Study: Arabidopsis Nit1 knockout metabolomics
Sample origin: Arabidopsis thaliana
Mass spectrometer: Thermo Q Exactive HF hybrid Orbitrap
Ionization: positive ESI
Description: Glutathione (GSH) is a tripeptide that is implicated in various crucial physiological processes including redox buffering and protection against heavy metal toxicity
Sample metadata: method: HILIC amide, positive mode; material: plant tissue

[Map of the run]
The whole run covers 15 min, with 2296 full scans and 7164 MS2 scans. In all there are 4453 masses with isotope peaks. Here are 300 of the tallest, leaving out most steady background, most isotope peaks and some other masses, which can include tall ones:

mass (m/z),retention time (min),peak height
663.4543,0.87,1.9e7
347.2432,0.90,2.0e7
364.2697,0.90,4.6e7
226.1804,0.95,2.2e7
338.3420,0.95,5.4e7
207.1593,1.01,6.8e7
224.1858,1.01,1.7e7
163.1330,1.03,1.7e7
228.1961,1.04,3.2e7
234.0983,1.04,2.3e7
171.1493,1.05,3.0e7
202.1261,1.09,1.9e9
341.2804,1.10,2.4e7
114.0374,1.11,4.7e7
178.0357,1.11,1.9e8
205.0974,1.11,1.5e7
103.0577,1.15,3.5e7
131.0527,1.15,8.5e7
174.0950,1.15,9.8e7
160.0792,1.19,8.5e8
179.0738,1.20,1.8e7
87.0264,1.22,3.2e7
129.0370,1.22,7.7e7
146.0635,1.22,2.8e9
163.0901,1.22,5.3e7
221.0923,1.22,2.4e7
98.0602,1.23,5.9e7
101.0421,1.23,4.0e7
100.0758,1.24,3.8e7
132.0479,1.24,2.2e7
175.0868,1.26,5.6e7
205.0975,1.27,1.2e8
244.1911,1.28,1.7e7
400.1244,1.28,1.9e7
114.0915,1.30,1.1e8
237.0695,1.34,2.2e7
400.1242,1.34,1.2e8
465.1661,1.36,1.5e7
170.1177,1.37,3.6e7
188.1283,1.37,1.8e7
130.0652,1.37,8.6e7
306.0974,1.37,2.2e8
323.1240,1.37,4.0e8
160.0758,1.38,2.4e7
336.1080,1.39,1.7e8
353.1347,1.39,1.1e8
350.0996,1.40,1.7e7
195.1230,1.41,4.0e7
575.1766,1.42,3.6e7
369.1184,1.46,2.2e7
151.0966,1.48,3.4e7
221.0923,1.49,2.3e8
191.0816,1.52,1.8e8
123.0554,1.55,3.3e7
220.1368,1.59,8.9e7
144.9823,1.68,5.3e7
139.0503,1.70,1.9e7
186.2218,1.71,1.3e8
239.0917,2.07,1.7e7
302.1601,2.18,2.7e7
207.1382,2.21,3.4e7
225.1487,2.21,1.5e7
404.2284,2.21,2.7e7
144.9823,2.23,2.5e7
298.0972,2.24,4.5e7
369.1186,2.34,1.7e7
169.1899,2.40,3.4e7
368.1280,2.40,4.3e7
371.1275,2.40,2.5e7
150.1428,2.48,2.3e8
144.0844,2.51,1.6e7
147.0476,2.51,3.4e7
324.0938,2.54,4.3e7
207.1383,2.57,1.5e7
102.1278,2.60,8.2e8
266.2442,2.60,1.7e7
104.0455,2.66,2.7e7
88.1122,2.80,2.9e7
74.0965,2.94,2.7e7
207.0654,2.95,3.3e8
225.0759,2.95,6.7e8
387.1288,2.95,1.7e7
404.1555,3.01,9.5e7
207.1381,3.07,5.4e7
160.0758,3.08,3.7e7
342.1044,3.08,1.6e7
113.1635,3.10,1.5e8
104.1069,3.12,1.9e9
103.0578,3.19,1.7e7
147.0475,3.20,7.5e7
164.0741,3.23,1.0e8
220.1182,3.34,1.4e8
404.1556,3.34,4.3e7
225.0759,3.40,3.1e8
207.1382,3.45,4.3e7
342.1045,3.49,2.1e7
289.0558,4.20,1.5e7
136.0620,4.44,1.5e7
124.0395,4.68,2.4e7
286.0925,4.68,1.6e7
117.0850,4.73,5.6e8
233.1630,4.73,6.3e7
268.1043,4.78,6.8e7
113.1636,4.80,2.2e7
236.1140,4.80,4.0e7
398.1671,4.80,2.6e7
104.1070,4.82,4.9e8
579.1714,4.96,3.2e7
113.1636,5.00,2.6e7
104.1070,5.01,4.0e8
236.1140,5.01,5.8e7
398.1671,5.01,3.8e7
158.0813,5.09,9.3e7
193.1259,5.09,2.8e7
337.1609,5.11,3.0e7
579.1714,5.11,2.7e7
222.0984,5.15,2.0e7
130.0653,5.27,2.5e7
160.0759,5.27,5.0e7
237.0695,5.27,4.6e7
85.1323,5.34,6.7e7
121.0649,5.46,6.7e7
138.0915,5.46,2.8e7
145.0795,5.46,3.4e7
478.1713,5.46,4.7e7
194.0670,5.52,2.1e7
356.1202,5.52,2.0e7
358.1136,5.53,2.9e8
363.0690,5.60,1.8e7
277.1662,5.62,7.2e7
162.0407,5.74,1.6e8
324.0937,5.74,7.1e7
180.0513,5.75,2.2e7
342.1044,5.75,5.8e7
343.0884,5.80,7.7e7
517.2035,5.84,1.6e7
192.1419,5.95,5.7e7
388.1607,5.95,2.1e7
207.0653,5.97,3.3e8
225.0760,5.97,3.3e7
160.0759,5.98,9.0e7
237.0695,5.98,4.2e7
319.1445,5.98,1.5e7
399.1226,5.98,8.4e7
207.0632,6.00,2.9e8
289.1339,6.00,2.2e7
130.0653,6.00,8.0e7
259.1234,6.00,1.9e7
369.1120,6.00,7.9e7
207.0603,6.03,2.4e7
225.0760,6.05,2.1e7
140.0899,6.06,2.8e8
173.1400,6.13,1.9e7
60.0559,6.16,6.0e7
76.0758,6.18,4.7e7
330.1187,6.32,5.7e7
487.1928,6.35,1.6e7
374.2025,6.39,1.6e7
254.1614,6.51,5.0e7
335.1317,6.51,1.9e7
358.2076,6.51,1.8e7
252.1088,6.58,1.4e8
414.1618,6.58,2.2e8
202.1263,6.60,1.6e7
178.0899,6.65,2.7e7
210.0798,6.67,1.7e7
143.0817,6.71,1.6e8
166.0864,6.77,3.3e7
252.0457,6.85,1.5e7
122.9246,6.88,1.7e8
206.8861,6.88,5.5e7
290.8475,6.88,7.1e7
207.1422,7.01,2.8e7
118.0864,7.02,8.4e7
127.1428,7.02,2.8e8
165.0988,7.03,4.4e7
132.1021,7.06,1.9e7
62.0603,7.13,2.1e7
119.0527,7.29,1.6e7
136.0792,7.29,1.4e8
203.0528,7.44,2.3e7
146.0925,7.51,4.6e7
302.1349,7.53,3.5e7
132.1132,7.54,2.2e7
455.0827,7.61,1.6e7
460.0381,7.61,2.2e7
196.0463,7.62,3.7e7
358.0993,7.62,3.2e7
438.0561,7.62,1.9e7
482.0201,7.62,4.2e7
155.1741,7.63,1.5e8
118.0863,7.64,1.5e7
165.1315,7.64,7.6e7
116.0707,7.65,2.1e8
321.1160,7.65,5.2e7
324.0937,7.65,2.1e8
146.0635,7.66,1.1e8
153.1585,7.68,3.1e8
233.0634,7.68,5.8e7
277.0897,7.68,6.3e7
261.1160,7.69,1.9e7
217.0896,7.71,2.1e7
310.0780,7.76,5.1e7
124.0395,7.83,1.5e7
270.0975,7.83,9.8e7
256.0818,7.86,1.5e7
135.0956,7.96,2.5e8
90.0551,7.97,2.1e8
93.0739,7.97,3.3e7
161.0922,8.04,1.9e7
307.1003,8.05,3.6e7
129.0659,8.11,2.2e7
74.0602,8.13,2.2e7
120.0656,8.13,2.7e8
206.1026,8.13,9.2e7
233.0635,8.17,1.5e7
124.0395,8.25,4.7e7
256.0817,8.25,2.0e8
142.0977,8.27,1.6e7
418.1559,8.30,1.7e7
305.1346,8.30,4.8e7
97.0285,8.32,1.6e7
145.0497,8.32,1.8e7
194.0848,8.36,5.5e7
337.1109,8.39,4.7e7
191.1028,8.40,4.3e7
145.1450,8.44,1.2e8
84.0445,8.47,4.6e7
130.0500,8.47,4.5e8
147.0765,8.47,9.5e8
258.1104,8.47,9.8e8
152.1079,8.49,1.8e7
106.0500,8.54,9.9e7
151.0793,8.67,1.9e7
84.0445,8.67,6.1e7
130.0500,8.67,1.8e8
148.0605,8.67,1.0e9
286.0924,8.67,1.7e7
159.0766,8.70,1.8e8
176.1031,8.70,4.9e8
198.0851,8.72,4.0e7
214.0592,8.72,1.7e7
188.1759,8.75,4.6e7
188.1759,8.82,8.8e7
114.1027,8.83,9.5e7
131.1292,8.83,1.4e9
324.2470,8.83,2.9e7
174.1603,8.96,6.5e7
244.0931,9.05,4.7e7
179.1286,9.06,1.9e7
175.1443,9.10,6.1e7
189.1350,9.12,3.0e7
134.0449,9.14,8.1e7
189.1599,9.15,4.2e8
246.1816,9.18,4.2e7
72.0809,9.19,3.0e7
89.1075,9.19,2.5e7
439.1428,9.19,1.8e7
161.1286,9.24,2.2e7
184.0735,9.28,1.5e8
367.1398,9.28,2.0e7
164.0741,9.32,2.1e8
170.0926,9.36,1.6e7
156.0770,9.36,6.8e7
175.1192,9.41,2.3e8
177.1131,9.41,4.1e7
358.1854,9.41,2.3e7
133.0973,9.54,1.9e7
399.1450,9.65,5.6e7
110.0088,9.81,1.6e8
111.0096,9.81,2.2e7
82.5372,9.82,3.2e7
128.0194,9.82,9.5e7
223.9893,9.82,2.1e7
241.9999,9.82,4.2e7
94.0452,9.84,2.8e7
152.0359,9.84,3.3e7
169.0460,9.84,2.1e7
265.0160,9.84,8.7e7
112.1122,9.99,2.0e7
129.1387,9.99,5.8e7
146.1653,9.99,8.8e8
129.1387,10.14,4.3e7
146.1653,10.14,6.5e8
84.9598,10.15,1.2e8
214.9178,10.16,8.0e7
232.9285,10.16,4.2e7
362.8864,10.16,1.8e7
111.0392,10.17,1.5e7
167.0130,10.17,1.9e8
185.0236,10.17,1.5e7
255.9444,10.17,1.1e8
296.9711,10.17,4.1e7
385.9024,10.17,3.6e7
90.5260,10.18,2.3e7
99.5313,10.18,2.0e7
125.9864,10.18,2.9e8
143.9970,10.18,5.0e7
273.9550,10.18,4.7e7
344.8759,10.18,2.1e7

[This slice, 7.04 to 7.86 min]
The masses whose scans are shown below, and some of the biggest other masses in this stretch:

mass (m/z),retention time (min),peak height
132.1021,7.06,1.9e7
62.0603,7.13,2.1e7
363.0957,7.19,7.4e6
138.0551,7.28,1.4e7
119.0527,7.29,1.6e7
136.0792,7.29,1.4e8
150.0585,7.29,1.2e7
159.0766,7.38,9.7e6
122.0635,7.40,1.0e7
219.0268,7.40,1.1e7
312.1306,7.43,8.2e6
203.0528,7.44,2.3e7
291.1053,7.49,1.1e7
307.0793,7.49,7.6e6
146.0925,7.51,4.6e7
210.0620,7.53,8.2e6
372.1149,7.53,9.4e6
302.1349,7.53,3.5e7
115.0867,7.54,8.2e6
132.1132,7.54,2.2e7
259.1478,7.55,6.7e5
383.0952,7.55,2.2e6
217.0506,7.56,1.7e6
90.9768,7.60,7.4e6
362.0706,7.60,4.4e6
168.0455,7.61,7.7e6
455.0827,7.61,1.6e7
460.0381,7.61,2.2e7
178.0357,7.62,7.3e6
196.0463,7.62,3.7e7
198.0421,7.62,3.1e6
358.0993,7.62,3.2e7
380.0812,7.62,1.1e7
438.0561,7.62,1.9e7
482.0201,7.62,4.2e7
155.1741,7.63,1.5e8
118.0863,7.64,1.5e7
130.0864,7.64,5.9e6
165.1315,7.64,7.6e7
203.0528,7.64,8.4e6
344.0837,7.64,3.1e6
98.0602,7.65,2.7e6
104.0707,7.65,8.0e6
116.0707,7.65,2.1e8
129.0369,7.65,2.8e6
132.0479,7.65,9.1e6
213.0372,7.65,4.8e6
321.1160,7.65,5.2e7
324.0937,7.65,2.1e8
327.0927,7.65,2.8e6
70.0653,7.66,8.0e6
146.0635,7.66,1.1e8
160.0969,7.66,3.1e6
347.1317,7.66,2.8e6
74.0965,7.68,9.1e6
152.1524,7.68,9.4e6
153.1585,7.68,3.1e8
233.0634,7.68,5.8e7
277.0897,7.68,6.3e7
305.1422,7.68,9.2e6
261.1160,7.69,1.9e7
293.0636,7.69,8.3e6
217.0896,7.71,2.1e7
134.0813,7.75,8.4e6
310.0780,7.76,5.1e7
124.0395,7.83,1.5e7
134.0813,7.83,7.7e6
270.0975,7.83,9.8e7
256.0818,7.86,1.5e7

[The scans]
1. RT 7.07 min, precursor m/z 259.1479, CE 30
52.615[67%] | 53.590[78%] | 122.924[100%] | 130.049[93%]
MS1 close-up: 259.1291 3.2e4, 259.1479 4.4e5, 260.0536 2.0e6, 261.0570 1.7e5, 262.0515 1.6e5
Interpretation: Tentative composition C12H23N2O2S+. This ion alone may not settle the call. Some main peaks are unassigned, so the spectrum may be mixed.

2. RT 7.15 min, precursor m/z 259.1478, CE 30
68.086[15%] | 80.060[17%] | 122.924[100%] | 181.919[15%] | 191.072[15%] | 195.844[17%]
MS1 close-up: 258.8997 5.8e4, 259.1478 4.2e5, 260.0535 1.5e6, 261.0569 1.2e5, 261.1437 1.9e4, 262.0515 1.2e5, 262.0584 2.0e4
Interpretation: Composition C12H23N2O2S+; not identified further. This ion alone may not settle the call. Some main peaks are unassigned, so the spectrum may be mixed.

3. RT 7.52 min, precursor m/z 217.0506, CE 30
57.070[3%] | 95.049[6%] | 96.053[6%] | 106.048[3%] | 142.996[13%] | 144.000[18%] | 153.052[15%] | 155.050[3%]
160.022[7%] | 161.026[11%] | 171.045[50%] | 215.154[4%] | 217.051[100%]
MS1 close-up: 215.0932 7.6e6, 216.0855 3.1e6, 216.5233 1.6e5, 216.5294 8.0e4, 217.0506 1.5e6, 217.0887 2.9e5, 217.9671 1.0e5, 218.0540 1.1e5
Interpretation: Tentative composition C7H14NaO4S+.
Fragment ions:
- 57.070 C4H9+
- 95.049 C6H7O+
- 153.052 C6H10NaO3+ (loss of CH4OS)
- 155.050 C6H12NaOS+ (loss of CH2O3)
- 161.026 C6H9O3S+
- 171.045 C6H12NaO2S+ (loss of CH2O2)
- 217.051 C7H14NaO4S+ precursor

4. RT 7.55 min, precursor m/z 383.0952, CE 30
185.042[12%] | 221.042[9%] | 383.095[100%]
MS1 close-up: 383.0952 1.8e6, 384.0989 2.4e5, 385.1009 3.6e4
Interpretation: C15H20NaO10+; most likely C15H20O10 as [M+Na]+. No structure assigned.
Fragment ions:
- 185.042 C6H10NaO5+
- 221.042 C9H10NaO5+
- 383.095 C15H20NaO10+ precursor
Possible structures for C15H20O10 [M+Na]+ (probability):
- Benzoic acid + 1O, 2MeO, O-Hex, COc1cc(C(=O)OC2OC(CO)C(O)C(O)C2O)cc(OC)c1O: 0.11
- Glucosyringic acid, COc1cc(C(=O)O)cc(OC)c1OC1OC(CO)C(O)C(O)C1O: 0.10
- COc1cc(C(=O)OC2OC(CO)C(O)C(O)C2O)cc(O)c1OC: 0.05
- none of these: 0.74

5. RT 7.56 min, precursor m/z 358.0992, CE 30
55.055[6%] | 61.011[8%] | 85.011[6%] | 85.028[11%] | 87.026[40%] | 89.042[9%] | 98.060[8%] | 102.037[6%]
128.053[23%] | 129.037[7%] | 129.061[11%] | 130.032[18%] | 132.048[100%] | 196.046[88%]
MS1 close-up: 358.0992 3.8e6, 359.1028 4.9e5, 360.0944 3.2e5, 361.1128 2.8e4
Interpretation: [M+H]+ of C12H23NO7S2; a weak lead is CS(=O)CCCCC(=NO)SC1OC(CO)C(O)C(O)C1O or something close to it. Class: Organooxygen compounds.
Fragment ions:
- 55.055 C4H7+
- 61.011 C2H5S+
- 85.011 C4H5S+
- 85.028 C4H5O2+
- 87.026 C4H7S+
- 89.042 C4H9S+
- 98.060 C5H8NO+
- 102.037 C4H8NS+
- 128.053 C6H10NS+
- 129.037 C6H9OS+
- 130.032 C5H8NOS+
- 132.048 C5H10NOS+
- 196.046 C6H14NO2S2+
Possible structures for C12H23NO7S2 [M+H]+ (probability):
- CS(=O)CCCCC(=NO)SC1OC(CO)C(O)C(O)C1O: 0.40
- none of these: 0.60

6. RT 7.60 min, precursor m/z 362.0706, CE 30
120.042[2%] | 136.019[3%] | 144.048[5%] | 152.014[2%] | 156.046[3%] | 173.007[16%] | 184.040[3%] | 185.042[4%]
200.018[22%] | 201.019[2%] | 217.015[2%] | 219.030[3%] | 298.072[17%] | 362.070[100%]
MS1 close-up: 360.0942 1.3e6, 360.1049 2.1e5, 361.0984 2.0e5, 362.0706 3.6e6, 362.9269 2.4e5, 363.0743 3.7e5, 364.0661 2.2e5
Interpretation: C12H21NNaO6S2+; most likely C12H21NO6S2 as [M+Na]+. No structure assigned. Class: Organooxygen compounds.
Fragment ions:
- 120.042 C5H7NNaO+
- 144.048 C6H10NOS+
- 152.014 C5H7NNaOS+
- 156.046 C5H11NNaOS+
- 200.018 C6H11NNaOS2+
- 217.015 C6H10NaO5S+
- 219.030 C6H12NaO5S+
- 298.072 C11H17NNaO5S+ (loss of CH4OS)
- 362.070 C12H21NNaO6S2+ precursor
Possible structures for C12H21NO6S2 [M+Na]+ (probability):
- C[S+]([O-])C=CCCC(=N)SC1OC(CO)C(O)C(O)C1O (in silico): 0.16
- CSC=CCCC(=NO)SC1OC(CO)C(O)C(O)C1O: 0.07
- none of these: 0.77

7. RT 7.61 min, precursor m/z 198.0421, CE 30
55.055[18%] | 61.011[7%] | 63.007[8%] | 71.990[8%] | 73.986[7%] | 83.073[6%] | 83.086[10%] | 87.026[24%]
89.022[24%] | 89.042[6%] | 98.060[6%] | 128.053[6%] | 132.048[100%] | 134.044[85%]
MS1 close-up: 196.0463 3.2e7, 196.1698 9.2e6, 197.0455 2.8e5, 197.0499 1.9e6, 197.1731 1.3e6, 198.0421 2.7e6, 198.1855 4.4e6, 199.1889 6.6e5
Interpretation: By mass alone: 55.055 C4H7+. The spectrum may be mixed.

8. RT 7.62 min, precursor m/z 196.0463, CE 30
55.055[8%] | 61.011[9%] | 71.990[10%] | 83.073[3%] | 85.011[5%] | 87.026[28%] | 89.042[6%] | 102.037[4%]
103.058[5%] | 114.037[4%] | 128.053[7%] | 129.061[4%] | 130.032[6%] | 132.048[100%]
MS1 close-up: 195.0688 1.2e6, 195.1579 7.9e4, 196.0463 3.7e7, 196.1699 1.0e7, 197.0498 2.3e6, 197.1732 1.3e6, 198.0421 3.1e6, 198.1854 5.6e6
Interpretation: Comes out with scan 5, which has this ion among its fragments, so it may be a piece broken off in the ion source. From this scan alone: Composition C6H14NO2S2+; not identified further.
Fragment ions:
- 55.055 C4H7+
- 61.011 C2H5S+
- 71.990 C2H2NS+
- 85.011 C4H5S+
- 87.026 C4H7S+
- 89.042 C4H9S+
- 102.037 C4H8NS+ (loss of C2H6O2S)
- 103.058 C5H11S+ (loss of CH3NO2S)
- 114.037 C5H8NS+
- 128.053 C6H10NS+
- 130.032 C5H8NOS+
- 132.048 C5H10NOS+ (loss of CH4OS)

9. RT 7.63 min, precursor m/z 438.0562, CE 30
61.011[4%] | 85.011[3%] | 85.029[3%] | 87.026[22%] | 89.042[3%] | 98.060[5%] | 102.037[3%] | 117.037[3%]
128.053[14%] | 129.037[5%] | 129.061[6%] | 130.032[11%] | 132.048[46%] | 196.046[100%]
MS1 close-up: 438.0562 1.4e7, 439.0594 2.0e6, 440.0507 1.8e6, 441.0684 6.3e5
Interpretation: Level 2: Glucoraphanin | C12H23NO10S3 | [M+H]+ | OS(=O)(=O)ON=C(CCCCS(C)=O)SC1OC(CO)C(O)C(O)C1O. Class: Organic oxygen compounds > Organooxygen compounds.
Fragment ions:
- 61.011 C2H5S+
- 85.011 C4H5S+
- 85.029 C4H5O2+
- 87.026 C4H7S+
- 89.042 C4H9S+
- 98.060 C5H8NO+
- 102.037 C4H8NS+
- 117.037 C5H9OS+
- 128.053 C6H10NS+
- 129.037 C6H9OS+
- 130.032 C5H8NOS+
- 132.048 C5H10NOS+

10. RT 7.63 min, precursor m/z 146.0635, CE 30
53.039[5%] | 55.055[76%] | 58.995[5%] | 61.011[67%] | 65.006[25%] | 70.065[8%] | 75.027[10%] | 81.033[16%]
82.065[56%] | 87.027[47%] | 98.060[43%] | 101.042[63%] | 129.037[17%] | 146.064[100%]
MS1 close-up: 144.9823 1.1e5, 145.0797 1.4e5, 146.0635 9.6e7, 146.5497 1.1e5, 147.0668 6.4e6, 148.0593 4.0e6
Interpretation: Composition C6H12NOS+; not identified further. Class: Sulfoxides.
Fragment ions:
- 53.039 C4H5+ (loss of C2H7NOS)
- 55.055 C4H7+ (loss of C2H5NOS)
- 58.995 C2H3S+ (loss of C4H9NO)
- 61.011 C2H5S+ (loss of C4H7NO)
- 65.006 CH5OS+ (loss of C5H7N)
- 70.065 C4H8N+ (loss of C2H4OS)
- 75.027 C3H7S+ (loss of C3H5NO)
- 81.033 C5H5O+
- 82.065 C5H8N+ (loss of CH4OS)
- 87.027 C4H7S+ (loss of C2H5NO)
- 98.060 C5H8NO+ (loss of CH4S)
- 101.042 C5H9S+ (loss of CH3NO)
- 129.037 C6H9OS+ (loss of NH3)
- 146.064 C6H12NOS+ precursor

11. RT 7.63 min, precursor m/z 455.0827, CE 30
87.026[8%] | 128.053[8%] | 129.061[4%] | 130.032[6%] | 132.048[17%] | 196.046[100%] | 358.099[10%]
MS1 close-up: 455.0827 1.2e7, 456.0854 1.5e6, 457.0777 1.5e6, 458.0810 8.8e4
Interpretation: Appears at about the same time as scan 9, and the two masses fit one molecule, C12H23NO10S3, as [M+H]+ there and [M+NH4]+ here. Neutral formula C12H23NO10S3 ([M+NH4]+); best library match Glucoraphanin, SMILES CS(=O)CCCCC(=NOS(=O)(=O)O)SC1OC(CO)C(O)C(O)C1O. Class: Organooxygen compounds.
Fragment ions:
- 87.026 C4H7S+
- 128.053 C6H10NS+
- 130.032 C5H8NOS+
- 132.048 C5H10NOS+
- 358.099 C12H24NO7S2+ (loss of H3NO3S)

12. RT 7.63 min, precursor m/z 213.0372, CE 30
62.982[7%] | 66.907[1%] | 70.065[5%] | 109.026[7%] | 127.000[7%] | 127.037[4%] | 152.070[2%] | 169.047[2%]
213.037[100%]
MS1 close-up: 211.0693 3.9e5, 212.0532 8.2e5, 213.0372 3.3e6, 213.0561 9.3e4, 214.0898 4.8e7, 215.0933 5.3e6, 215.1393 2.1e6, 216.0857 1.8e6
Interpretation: Losses from the precursor: CO2 to 169.047, C3H2O3 to 127.037.

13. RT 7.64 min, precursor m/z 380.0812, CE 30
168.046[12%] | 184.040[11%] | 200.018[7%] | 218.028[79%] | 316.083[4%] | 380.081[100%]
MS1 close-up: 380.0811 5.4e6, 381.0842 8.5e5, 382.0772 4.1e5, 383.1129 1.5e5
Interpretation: Comes out with scan 5, and together they fit one molecule, C12H23NO7S2, as [M+H]+ there and [M+Na]+ here. That would make the ion C12H23NNaO7S2+.
Fragment ions:
- 200.018 C6H11NNaOS2+
- 218.028 C6H13NNaO2S2+
- 316.083 C11H19NNaO6S+ (loss of CH4OS)
- 380.081 C12H23NNaO7S2+ precursor
Possible structures for C12H23NO7S2 [M+Na]+ (probability):
- CS(=O)CCCCC(=NO)SC1OC(CO)C(O)C(O)C1O: 0.47
- none of these: 0.53

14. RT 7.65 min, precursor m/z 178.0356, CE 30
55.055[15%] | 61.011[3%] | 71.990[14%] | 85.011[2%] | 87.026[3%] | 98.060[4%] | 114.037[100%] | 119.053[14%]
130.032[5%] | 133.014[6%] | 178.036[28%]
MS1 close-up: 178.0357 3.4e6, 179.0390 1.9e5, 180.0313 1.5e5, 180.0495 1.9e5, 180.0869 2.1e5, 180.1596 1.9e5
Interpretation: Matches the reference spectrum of sulforaphane. Formula C6H11NOS2, ion [M+H]+, structure CS(=O)CCCCN=C=S. (Sulfoxides).
Fragment ions:
- 55.055 C4H7+
- 71.990 C2H2NS+
- 114.037 C5H8NS+ (loss of CH4OS)
- 119.053 C5H11OS+ (loss of CHNS)
- 178.036 C6H12NOS2+ precursor

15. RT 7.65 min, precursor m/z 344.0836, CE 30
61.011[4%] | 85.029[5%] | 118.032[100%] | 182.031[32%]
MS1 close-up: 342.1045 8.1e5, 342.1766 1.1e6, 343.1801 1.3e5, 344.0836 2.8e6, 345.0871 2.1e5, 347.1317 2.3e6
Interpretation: [M+H]+ of C11H21NO7S2; best candidate, uncertain: desulfoglucoiberin, C[S+]([O-])CCCC(=NO)SC1OC(CO)C(O)C(O)C1O. Class: Organooxygen compounds.
Fragment ions:
- 61.011 C2H5S+
- 85.029 C4H5O2+
- 118.032 C4H8NOS+
- 182.031 C5H12NO2S2+
Possible structures for C11H21NO7S2 [M+H]+ (probability):
- desulfoglucoiberin, C[S+]([O-])CCCC(=NO)SC1OC(CO)C(O)C(O)C1O: 0.68
- none of these: 0.32

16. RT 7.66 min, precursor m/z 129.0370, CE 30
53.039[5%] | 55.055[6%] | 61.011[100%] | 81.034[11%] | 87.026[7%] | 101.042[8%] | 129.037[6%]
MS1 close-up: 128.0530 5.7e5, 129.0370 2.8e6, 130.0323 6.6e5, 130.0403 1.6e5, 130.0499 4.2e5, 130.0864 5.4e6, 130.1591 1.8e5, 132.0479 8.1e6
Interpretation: Appears at about the same time as scan 10, whose fragments include this mass, so it may be a piece broken off in the ion source. Without that clue: Composition C6H9OS+; not identified further.
Fragment ions:
- 53.039 C4H5+ (loss of C2H4OS)
- 55.055 C4H7+ (loss of C2H2OS)
- 61.011 C2H5S+ (loss of C4H4O)
- 81.034 C5H5O+ (loss of CH4S)
- 87.026 C4H7S+ (loss of C2H2O)
- 101.042 C5H9S+ (loss of CO)
- 129.037 C6H9OS+ precursor

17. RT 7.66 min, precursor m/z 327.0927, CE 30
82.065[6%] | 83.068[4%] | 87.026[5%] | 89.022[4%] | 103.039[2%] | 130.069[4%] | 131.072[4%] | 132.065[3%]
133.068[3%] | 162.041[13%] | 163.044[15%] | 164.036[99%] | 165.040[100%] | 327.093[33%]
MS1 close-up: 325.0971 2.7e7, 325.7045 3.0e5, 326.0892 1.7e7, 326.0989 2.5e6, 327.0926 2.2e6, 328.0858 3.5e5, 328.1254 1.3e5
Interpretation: Losses from the precursor: C6H10O5 to 165.040. By mass alone: 82.065 C5H8N+.

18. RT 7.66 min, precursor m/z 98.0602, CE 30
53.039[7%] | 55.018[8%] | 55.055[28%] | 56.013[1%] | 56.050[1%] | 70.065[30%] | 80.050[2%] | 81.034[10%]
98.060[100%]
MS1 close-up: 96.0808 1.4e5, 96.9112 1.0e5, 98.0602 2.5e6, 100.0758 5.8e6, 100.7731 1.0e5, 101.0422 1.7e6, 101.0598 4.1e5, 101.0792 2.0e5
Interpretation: Comes out with scan 10, whose fragments include this mass, so it may be a piece broken off in the ion source. Going by this scan only: Composition C5H8NO+; not identified further. May be an in-source fragment.
Fragment ions:
- 53.039 C4H5+ (loss of CH3NO)
- 55.018 C3H3O+ (loss of C2H5N)
- 55.055 C4H7+ (loss of HNCO)
- 56.013 C2H2NO+ (loss of C3H6)
- 70.065 C4H8N+ (loss of CO)
- 80.050 C5H6N+ (loss of H2O)
- 81.034 C5H5O+ (loss of NH3)
- 98.060 C5H8NO+ precursor

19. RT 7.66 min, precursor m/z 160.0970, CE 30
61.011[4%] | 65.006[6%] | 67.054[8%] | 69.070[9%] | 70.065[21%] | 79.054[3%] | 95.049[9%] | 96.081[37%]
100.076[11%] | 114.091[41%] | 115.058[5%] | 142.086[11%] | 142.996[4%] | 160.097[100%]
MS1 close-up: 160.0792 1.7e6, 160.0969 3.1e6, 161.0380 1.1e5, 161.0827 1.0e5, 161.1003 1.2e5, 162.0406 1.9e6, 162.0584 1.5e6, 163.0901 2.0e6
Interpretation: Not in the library, but it fragments like a known compound (CC(NC(C(=O)O)C(C)O)C(=O)O) offset by -31.9898 = -O2. Likely C7H13NO3, observed as [M+H]+. The link is tentative.
Fragment ions:
- 70.065 C4H8N+ (loss of C3H6O3)
- 96.081 C6H10N+ (loss of CH2O2 + H2O)
- 100.076 C5H10NO+ (loss of C2H4O2)
- 114.091 C6H12NO+ (loss of CH2O2)
- 142.086 C7H12NO2+ (loss of H2O)
- 160.097 C7H14NO3+ precursor

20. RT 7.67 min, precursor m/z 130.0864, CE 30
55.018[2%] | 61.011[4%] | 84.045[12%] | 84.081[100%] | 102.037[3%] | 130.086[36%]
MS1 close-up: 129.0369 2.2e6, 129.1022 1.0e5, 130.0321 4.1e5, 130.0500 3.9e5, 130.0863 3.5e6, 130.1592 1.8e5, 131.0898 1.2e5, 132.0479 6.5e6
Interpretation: C6H12NO2+; most likely C6H11NO2 as [M+H]+. No structure assigned. Class: Carboxylic acids and derivatives.
Fragment ions:
- 84.045 C4H6NO+ (loss of C2H6O)
- 84.081 C5H10N+ (loss of CH2O2)
- 130.086 C6H12NO2+ precursor
Possible structures for C6H11NO2 [M+H]+ (probability):
- Pipecolic acid, O=C(O)C1CCCCN1: 0.05
- 4-Methyl-2-pyroolidine carboxylic acid, CC1CNC(C(=O)O)C1: 0.04
- 2-iminohexanoic acid, CCCCC(=N)C(=O)O: 0.03
- none of these: 0.88

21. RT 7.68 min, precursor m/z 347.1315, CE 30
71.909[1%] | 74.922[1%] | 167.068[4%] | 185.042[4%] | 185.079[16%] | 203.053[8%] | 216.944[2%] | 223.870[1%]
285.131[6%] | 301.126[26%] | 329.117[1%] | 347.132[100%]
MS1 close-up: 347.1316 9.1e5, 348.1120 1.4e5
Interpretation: C13H24NaO9+; most likely C13H24O9 as [M+Na]+. No structure assigned.
Fragment ions:
- 167.068 C7H12NaO3+
- 185.042 C6H10NaO5+
- 185.079 C7H14NaO4+
- 203.053 C6H12NaO6+
- 285.131 C12H22NaO6+ (loss of CH2O3)
- 301.126 C12H22NaO7+ (loss of CH2O2)
- 347.132 C13H24NaO9+ precursor
Possible structures for C13H24O9 [M+Na]+ (probability):
- O=C(O)C(O)CCCCCOC1OC(CO)C(O)C(O)C1O (in silico): 0.11
- none of these: 0.89

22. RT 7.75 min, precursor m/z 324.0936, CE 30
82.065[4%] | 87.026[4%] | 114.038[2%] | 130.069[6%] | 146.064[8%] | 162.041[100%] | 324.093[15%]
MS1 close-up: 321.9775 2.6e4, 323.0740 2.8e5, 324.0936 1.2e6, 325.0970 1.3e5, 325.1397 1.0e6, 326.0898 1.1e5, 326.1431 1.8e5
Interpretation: Tentative composition C12H22NO5S2+.
Fragment ions:
- 82.065 C5H8N+
- 87.026 C4H7S+
- 130.069 C6H12NS+
- 146.064 C6H12NOS+
- 162.041 C6H12NS2+
- 324.093 C12H22NO5S2+ precursor

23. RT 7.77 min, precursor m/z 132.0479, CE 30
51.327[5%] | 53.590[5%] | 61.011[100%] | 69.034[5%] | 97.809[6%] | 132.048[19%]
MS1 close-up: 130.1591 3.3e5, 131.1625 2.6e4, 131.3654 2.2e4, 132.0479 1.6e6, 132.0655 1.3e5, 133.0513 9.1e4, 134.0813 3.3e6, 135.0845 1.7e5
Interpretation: Composition C5H10NOS+; not identified further. This scan alone may not settle the call.
Fragment ions:
- 61.011 C2H5S+ (loss of C3H5NO)
- 69.034 C4H5O+ (loss of CH5NS)
- 132.048 C5H10NOS+ precursor

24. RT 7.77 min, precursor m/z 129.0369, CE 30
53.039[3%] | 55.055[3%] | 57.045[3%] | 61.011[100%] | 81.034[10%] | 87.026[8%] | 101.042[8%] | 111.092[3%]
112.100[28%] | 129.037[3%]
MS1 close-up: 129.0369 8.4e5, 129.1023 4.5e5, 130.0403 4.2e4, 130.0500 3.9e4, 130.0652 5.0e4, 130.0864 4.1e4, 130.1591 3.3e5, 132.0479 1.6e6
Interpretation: Appears at about the same time as scan 10, whose fragments include this mass, so it may be a piece broken off in the ion source. Without that clue: Composition C6H9OS+; not identified further.
Fragment ions:
- 61.011 C2H5S+ (loss of C4H4O)
- 81.034 C5H5O+ (loss of CH4S)
- 87.026 C4H7S+ (loss of C2H2O)
- 101.042 C5H9S+ (loss of CO)
- 129.037 C6H9OS+ precursor
Possible structures (probability):
- Furfuryl methyl sulfide, CSCc1ccco1 as [M+H]+: 0.35
- 5-methylsulfanylpent-1-yn-3-one, C#CC(=O)CCSC as [M+H]+: 0.12
- 5-methylsulfanylpent-2-enoic acid, CSCCC=CC(=O)O as [M+H-H2O]+: 0.04
- none of these: 0.49

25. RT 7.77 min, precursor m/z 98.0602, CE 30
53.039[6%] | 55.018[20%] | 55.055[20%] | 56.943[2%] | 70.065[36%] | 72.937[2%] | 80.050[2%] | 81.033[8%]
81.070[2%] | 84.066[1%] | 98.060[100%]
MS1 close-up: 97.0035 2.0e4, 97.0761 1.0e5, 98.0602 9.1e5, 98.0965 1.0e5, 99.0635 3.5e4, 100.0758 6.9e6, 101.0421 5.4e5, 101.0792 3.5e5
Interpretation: Comes out with scan 10, which has this ion among its fragments, so it may be a piece broken off in the ion source. Without that clue: Composition C5H8NO+; not identified further. May be an in-source fragment.
Fragment ions:
- 53.039 C4H5+ (loss of CH3NO)
- 55.018 C3H3O+ (loss of C2H5N)
- 55.055 C4H7+ (loss of HNCO)
- 70.065 C4H8N+ (loss of CO)
- 80.050 C5H6N+ (loss of H2O)
- 81.033 C5H5O+ (loss of NH3)
- 98.060 C5H8NO+ precursor

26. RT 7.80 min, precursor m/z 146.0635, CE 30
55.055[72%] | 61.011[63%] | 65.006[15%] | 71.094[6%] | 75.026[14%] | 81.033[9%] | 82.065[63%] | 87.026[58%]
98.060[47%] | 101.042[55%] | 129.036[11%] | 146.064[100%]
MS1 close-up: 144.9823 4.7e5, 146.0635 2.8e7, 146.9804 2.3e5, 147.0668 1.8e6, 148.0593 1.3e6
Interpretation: Composition C6H12NOS+; not identified further. Class: Sulfoxides.
Fragment ions:
- 55.055 C4H7+ (loss of C2H5NOS)
- 61.011 C2H5S+ (loss of C4H7NO)
- 65.006 CH5OS+ (loss of C5H7N)
- 75.026 C3H7S+ (loss of C3H5NO)
- 81.033 C5H5O+
- 82.065 C5H8N+ (loss of CH4OS)
- 87.026 C4H7S+ (loss of C2H5NO)
- 98.060 C5H8NO+ (loss of CH4S)
- 101.042 C5H9S+ (loss of CH3NO)
- 129.036 C6H9OS+ (loss of NH3)
- 146.064 C6H12NOS+ precursor

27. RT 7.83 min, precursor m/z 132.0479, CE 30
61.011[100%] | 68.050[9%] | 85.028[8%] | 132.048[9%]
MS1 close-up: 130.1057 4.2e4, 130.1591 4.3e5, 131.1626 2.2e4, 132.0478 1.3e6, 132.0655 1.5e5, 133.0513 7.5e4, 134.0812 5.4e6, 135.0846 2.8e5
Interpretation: Composition C5H10NOS+; not identified further.
Fragment ions:
- 61.011 C2H5S+ (loss of C3H5NO)
- 68.050 C4H6N+ (loss of CH4OS)
- 132.048 C5H10NOS+ precursor

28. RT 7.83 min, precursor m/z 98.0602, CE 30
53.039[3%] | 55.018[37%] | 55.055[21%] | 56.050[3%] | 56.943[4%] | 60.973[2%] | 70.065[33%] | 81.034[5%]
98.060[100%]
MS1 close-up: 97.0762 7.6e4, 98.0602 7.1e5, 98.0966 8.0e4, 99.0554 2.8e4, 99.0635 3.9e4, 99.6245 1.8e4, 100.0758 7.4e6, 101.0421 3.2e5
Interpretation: Comes out with scan 10, whose fragments include this mass, so it may be a piece formed before the scan. From this scan alone: Composition C5H8NO+; not identified further.
Fragment ions:
- 53.039 C4H5+ (loss of CH3NO)
- 55.018 C3H3O+ (loss of C2H5N)
- 55.055 C4H7+ (loss of HNCO)
- 56.050 C3H6N+ (loss of C2H2O)
- 70.065 C4H8N+ (loss of CO)
- 81.034 C5H5O+ (loss of NH3)
- 98.060 C5H8NO+ precursor

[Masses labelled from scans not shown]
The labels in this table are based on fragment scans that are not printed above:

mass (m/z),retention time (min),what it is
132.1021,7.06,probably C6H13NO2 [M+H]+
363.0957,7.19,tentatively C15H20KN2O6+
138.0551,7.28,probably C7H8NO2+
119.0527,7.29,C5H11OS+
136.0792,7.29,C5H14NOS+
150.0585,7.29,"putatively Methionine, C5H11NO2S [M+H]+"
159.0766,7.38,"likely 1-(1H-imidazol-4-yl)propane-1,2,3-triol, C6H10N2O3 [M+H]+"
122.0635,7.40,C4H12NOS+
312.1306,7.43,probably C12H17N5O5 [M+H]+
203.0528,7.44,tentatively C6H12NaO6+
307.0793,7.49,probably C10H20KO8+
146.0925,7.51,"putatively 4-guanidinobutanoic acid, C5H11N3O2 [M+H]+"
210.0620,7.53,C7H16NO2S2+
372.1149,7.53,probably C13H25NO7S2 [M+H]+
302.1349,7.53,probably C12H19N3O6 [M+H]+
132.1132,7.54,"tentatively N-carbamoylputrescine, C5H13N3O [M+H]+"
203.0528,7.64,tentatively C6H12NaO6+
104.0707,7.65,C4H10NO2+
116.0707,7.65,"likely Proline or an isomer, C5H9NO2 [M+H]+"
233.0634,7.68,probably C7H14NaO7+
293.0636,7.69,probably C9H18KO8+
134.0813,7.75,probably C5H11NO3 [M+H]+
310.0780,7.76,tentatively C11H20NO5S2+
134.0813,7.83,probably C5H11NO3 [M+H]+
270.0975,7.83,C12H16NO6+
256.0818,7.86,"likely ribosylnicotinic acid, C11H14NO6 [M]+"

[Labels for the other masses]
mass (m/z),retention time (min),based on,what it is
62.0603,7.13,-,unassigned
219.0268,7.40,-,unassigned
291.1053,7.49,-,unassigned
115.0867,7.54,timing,probably [M+H-NH3]+ of the molecule that gives 132.1132 (tentatively N-carbamoylputrescine)
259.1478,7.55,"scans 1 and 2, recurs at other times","tentatively C12H23N2O2S+ (the spectrum may be mixed) (perhaps background, or a peak's tail)"
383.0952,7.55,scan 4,probably C15H20O10 [M+Na]+
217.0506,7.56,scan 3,tentatively C7H14NaO4S+
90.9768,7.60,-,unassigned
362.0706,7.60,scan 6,probably C12H21NO6S2 [M+Na]+
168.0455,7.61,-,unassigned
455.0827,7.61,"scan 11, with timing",probably [M+NH4]+ of the molecule that gives 438.0561 (putatively Glucoraphanin)
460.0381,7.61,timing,probably [M+Na]+ of the molecule that gives 438.0561 (putatively Glucoraphanin)
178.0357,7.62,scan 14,"putatively sulforaphane, C6H11NOS2 [M+H]+"
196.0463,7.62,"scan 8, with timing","C6H14NO2S2+, probably an in-source fragment of the molecule that gives 438.0561 (putatively Glucoraphanin)"
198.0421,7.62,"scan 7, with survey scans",probably an isotope peak of 196.0463
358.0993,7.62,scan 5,"tentatively CS(=O)CCCCC(=NO)SC1OC(CO)C(O)C(O)C1O or an isomer, C12H23NO7S2 [M+H]+"
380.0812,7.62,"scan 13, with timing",probably [M+Na]+ of the molecule that gives 358.0993 (tentatively CS(=O)CCCCC(=NO)SC1OC(CO)C(O)C(O)C1O or an isomer)
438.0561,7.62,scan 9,"putatively Glucoraphanin, C12H23NO10S3 [M+H]+"
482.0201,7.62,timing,probably [M+2Na-H]+ of the molecule that gives 438.0561 (putatively Glucoraphanin)
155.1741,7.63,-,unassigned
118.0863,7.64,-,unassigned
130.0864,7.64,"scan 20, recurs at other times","probably C6H11NO2 [M+H]+ (perhaps background, or a peak's tail)"
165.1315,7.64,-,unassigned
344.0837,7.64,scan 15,"tentatively desulfoglucoiberin, C11H21NO7S2 [M+H]+"
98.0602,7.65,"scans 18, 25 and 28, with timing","C5H8NO+, probably an in-source fragment of the molecule that gives 146.0635 (C6H12NOS+)"
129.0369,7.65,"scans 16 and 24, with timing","C6H9OS+, probably an in-source fragment of the molecule that gives 146.0635 (C6H12NOS+)"
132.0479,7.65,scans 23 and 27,probably C5H10NOS+
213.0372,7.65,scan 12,unassigned
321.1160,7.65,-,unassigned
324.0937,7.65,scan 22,tentatively C12H22NO5S2+
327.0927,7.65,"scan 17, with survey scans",probably an isotope peak of 324.0937
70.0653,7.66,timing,probably an in-source fragment of the molecule that gives 146.0635 (C6H12NOS+)
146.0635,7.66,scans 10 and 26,C6H12NOS+
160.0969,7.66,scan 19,probably C7H13NO3 [M+H]+
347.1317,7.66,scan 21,probably C13H24O9 [M+Na]+
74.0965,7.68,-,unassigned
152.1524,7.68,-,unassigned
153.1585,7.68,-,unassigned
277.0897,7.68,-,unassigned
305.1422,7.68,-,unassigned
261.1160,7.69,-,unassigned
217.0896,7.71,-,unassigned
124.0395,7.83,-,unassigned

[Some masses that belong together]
- At 7.54 min, 2 masses probably come from one molecule, tentatively N-carbamoylputrescine (C5H13N3O): 132.1132 [M+H]+ and 115.0867 [M+H-NH3]+.
- At 7.62 min, 5 masses probably come from one molecule, putatively Glucoraphanin (C12H23NO10S3): 438.0561 [M+H]+, 460.0381 [M+Na]+, 455.0827 [M+NH4]+, 482.0201 [M+2Na-H]+ and 196.0463 fragment.
- At 7.62 min, 2 masses probably come from one molecule, tentatively CS(=O)CCCCC(=NO)SC1OC(CO)C(O)C(O)C1O or an isomer (C12H23NO7S2): 358.0993 [M+H]+ and 380.0812 [M+Na]+.